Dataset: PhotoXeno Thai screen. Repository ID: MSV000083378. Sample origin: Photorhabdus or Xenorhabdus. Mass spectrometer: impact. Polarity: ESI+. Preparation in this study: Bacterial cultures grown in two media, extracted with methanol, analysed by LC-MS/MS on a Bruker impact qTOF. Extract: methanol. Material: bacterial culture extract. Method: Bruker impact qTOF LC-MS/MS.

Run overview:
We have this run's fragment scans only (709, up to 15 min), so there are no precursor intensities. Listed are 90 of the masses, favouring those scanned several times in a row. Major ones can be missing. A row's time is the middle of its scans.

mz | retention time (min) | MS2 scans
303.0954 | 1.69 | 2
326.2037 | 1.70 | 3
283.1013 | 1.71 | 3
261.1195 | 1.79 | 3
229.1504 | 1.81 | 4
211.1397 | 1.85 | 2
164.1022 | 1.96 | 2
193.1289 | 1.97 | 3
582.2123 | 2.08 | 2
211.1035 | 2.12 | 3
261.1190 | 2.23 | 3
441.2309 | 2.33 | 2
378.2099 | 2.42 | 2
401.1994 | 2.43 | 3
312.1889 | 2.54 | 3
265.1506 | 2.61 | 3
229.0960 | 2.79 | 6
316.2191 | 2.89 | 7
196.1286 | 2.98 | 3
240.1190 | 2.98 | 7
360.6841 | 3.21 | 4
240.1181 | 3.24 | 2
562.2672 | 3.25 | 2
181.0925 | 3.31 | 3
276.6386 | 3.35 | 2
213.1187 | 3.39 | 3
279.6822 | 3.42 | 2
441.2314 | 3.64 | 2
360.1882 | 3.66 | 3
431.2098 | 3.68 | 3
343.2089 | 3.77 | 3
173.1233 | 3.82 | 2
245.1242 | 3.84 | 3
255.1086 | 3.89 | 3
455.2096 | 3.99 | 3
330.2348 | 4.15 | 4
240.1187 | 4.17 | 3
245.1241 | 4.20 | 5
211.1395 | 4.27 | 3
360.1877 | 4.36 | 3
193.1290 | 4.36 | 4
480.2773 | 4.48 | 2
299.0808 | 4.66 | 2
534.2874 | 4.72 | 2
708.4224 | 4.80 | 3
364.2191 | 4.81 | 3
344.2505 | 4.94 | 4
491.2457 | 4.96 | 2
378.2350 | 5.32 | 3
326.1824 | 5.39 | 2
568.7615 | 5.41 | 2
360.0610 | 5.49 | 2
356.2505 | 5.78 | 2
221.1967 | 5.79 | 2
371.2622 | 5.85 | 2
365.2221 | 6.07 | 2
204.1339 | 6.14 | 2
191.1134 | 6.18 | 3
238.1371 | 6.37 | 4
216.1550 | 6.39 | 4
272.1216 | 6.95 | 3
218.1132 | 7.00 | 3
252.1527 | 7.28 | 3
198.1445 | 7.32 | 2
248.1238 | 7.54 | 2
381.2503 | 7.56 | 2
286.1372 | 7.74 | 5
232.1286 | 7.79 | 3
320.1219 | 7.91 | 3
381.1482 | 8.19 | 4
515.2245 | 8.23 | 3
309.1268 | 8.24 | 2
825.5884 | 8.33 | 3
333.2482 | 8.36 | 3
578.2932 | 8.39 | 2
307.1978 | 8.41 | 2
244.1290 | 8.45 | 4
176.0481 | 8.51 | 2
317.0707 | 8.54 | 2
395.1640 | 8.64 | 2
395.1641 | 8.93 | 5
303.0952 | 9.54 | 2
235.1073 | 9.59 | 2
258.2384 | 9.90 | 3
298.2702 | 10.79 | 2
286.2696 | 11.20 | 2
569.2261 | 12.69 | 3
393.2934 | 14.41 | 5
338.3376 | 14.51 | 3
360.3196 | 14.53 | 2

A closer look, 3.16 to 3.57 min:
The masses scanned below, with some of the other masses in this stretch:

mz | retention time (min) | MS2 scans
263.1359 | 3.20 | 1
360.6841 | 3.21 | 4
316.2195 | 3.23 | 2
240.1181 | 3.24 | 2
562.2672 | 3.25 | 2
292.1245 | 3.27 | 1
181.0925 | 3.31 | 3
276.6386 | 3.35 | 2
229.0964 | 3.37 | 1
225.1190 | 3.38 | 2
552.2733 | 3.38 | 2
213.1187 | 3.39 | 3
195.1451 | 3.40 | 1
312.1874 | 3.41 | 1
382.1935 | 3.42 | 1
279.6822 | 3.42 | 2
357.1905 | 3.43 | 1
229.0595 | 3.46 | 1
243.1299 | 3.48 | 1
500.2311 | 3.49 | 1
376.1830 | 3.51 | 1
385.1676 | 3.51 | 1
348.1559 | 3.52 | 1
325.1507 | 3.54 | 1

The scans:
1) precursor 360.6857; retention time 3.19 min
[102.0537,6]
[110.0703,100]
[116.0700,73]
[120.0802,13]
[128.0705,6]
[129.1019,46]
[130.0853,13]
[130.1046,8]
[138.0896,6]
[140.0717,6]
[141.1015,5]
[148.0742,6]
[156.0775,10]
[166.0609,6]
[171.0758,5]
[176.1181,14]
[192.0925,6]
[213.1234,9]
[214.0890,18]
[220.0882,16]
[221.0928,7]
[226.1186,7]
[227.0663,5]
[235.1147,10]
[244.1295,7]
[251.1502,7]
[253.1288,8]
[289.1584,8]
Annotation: By mass alone: 140.0717 C7H10NO2+, 116.0700 C5H10NO2+, 102.0537 C4H8NO2+.

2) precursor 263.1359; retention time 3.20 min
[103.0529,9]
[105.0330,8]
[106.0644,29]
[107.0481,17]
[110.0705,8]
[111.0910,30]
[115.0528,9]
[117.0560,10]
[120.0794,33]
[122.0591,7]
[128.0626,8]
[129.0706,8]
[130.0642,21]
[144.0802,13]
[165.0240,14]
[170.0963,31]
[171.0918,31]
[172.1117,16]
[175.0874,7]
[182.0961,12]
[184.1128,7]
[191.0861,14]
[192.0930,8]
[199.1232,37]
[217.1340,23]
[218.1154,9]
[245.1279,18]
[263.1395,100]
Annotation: Ranked ion formulas (unconfirmed): C14H19N2O3+, score 0.84. Assuming C14H19N2O3+: peaks explained: 199.1232 C13H15N2+, 170.0963 C12H12N+. Mass differences fit CH3NO to 218.1154.

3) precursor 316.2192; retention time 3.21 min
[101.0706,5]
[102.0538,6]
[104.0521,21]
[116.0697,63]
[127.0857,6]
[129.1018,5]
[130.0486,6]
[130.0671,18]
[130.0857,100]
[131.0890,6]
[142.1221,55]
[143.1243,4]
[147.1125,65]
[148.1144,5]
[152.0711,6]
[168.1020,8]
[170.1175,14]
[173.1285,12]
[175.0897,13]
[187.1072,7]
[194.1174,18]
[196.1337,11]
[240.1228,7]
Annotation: Fragment formulas: 147.1125 C6H15N2O2+, 130.0857 C6H12NO2+. Tentative composition C15H30N3O4+. (p = 0.53)

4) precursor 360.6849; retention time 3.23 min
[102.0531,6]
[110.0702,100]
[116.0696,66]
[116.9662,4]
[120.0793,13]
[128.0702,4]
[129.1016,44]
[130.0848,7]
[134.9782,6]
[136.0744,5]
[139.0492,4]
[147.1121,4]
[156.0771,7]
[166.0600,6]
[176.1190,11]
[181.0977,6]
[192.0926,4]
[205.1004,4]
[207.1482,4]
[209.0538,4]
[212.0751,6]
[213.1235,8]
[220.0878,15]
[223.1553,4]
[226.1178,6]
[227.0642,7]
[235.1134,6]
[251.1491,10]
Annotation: By mass alone: 116.0696 C5H10NO2+, 102.0531 C4H8NO2+.

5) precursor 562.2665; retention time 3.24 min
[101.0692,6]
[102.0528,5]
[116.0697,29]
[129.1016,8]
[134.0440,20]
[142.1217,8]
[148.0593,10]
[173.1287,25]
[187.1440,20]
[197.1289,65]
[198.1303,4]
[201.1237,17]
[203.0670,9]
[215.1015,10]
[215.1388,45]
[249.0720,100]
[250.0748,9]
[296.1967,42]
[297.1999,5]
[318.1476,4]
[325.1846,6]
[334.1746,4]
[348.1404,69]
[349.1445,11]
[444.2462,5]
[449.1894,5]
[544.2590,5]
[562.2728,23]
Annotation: Assigned product ions: 348.1404 C13H22N3O8+, 197.1289 C10H17N2O2+. Ion C23H40N5O11+, likely [M+H]+ of C23H39N5O11; structure open. (p = 0.97)

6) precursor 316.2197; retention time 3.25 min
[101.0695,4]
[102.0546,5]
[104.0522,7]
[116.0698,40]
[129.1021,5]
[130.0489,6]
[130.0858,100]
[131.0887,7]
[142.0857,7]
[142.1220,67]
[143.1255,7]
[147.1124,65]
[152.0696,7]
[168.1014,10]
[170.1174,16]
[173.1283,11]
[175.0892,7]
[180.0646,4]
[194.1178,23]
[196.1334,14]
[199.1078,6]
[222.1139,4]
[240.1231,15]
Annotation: Fragments: 142.1220 C8H16NO+, 130.0858 C6H12NO2+. Tentative composition C15H30N3O4+. (p = 0.53)

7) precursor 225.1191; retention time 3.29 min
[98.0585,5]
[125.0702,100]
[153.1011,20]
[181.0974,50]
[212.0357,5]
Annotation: Tentative composition C11H17N2O3+. This scan alone may not settle the call. (p = 0.85)

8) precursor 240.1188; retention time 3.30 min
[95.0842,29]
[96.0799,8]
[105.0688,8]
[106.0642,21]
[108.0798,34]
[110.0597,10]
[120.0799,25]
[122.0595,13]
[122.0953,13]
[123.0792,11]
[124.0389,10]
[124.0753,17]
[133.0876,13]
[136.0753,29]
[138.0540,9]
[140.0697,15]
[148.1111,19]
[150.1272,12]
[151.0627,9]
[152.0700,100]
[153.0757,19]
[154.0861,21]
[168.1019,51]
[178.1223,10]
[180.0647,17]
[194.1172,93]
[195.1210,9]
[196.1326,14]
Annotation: Ranked ion formulas (unconfirmed): C12H18NO4+, score 0.50. The first would be C12H17NO4 as [M+H]+. Assuming C12H18NO4+: assigned product ions: 194.1172 C11H16NO2+, 152.0700 C8H10NO2+.

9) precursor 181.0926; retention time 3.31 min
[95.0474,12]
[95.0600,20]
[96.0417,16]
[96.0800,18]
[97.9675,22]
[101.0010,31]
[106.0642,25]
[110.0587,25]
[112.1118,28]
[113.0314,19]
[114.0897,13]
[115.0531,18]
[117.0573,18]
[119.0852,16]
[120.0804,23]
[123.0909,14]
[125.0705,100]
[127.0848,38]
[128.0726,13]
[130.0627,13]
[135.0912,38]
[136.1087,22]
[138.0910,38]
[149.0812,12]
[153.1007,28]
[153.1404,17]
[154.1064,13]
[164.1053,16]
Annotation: Mass differences fit C5H8 to 113.0314. By mass alone: 112.1118 C7H14N+.

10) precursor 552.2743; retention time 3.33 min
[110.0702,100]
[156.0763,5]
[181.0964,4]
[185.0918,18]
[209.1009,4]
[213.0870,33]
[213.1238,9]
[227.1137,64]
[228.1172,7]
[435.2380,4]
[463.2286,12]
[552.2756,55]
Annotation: Fragment formulas: 463.2286 C21H31N6O6+, 435.2380 C18H35N4O8+, 185.0918 C8H13N2O3+, 181.0964 C9H13N2O2+, 156.0763 C6H10N3O2+, 110.0702 C5H8N3+. Ion C24H38N7O8+, likely [M+H]+ of C24H37N7O8; structure open. (p = 0.75)

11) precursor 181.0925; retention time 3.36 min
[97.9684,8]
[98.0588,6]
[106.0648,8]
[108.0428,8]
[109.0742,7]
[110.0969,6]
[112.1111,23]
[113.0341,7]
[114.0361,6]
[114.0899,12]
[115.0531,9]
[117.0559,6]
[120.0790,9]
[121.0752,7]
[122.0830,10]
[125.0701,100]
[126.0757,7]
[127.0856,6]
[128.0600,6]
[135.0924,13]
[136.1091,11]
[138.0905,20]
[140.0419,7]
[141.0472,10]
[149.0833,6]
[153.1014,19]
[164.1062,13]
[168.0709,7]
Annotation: By mass alone: 112.1111 C7H14N+, 110.0969 C7H12N+.

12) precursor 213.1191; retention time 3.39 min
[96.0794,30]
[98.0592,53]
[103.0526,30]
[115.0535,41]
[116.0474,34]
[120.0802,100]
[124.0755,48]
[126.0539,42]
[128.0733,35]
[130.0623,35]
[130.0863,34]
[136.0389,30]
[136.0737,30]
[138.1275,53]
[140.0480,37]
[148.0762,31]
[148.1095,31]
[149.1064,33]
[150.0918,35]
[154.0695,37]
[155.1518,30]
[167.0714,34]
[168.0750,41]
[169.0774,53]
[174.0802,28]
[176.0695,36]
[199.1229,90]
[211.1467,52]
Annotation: By mass alone: 138.1275 C9H16N+.

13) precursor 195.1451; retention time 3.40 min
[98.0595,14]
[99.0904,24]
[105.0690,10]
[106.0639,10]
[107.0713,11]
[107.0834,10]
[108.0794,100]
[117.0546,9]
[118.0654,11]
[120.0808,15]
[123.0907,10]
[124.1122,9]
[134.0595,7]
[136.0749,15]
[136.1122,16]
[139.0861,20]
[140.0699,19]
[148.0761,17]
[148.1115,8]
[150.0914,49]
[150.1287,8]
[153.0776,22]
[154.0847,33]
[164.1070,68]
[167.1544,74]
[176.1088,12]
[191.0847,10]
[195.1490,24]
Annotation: By mass alone: 99.0904 C5H11N2+.

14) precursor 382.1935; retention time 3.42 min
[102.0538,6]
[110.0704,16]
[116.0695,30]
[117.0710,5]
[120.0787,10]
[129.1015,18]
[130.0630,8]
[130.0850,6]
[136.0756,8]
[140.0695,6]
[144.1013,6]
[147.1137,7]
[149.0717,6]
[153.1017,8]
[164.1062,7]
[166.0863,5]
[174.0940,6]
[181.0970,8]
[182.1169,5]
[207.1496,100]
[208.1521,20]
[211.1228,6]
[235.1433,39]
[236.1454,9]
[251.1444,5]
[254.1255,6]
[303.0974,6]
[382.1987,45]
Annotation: Ranked ion formulas (unconfirmed): C18H28N3O6+, score 0.16. By mass alone: 116.0695 C5H10NO2+, 102.0538 C4H8NO2+.

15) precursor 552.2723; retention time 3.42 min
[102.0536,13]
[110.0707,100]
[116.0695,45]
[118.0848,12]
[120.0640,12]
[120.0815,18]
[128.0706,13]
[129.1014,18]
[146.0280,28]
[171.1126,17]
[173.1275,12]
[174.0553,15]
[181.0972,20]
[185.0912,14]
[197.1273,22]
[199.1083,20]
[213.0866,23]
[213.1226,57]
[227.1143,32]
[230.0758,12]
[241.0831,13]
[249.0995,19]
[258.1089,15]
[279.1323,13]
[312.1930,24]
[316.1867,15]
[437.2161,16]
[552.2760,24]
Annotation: Ion C24H38N7O8+, likely [M+H]+ of C24H37N7O8; structure open. This scan alone may not settle the call. (p = 0.70)

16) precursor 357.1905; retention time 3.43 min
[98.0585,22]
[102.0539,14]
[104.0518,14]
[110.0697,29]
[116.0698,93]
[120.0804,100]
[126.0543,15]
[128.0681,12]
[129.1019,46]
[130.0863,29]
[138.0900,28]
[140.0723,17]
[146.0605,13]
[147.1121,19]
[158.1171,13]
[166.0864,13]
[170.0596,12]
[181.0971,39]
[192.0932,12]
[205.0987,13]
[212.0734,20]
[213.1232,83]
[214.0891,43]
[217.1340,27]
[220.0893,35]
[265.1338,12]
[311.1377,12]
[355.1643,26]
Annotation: By mass alone: 116.0698 C5H10NO2+, 102.0539 C4H8NO2+.

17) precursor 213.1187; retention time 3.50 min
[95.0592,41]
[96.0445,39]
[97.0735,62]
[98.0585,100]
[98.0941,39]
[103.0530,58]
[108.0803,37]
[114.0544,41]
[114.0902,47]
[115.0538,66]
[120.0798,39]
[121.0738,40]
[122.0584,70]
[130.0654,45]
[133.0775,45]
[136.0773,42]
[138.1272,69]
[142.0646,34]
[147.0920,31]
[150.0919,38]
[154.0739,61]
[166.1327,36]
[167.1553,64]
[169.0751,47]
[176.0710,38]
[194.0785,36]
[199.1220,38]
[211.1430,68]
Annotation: By mass alone: 98.0941 C6H12N+.

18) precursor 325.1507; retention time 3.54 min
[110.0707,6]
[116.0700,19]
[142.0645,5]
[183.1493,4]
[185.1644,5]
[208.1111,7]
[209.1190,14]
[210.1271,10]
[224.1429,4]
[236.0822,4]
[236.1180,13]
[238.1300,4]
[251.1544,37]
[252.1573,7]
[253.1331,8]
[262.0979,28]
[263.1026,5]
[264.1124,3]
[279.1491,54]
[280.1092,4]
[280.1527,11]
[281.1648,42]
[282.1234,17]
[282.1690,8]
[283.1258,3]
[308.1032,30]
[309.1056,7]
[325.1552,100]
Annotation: Fragment formulas: 281.1648 C18H21N2O+, 279.1491 C18H19N2O+, 251.1544 C17H19N2+. Tentative composition C19H21N2O3+. (p = 0.60)

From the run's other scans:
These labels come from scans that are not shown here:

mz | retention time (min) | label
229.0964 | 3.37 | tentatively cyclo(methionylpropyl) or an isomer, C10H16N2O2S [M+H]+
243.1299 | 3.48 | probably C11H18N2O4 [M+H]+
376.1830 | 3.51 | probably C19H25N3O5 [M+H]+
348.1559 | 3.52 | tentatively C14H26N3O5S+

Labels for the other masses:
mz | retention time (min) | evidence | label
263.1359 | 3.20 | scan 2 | not assigned
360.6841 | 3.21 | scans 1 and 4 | not assigned
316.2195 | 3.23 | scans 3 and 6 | tentatively C15H30N3O4+
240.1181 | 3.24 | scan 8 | not assigned
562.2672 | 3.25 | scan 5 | probably C23H39N5O11 [M+H]+
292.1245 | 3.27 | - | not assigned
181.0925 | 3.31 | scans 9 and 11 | not assigned
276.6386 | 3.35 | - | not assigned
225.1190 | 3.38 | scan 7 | tentatively C11H17N2O3+
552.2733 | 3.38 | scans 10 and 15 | probably C24H37N7O8 [M+H]+
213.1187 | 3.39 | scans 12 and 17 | not assigned
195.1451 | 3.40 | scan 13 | not assigned
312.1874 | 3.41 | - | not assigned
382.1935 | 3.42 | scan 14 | not assigned
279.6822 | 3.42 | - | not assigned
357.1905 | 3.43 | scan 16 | not assigned
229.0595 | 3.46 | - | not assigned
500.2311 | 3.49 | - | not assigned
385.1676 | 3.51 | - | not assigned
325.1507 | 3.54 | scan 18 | tentatively C19H21N2O3+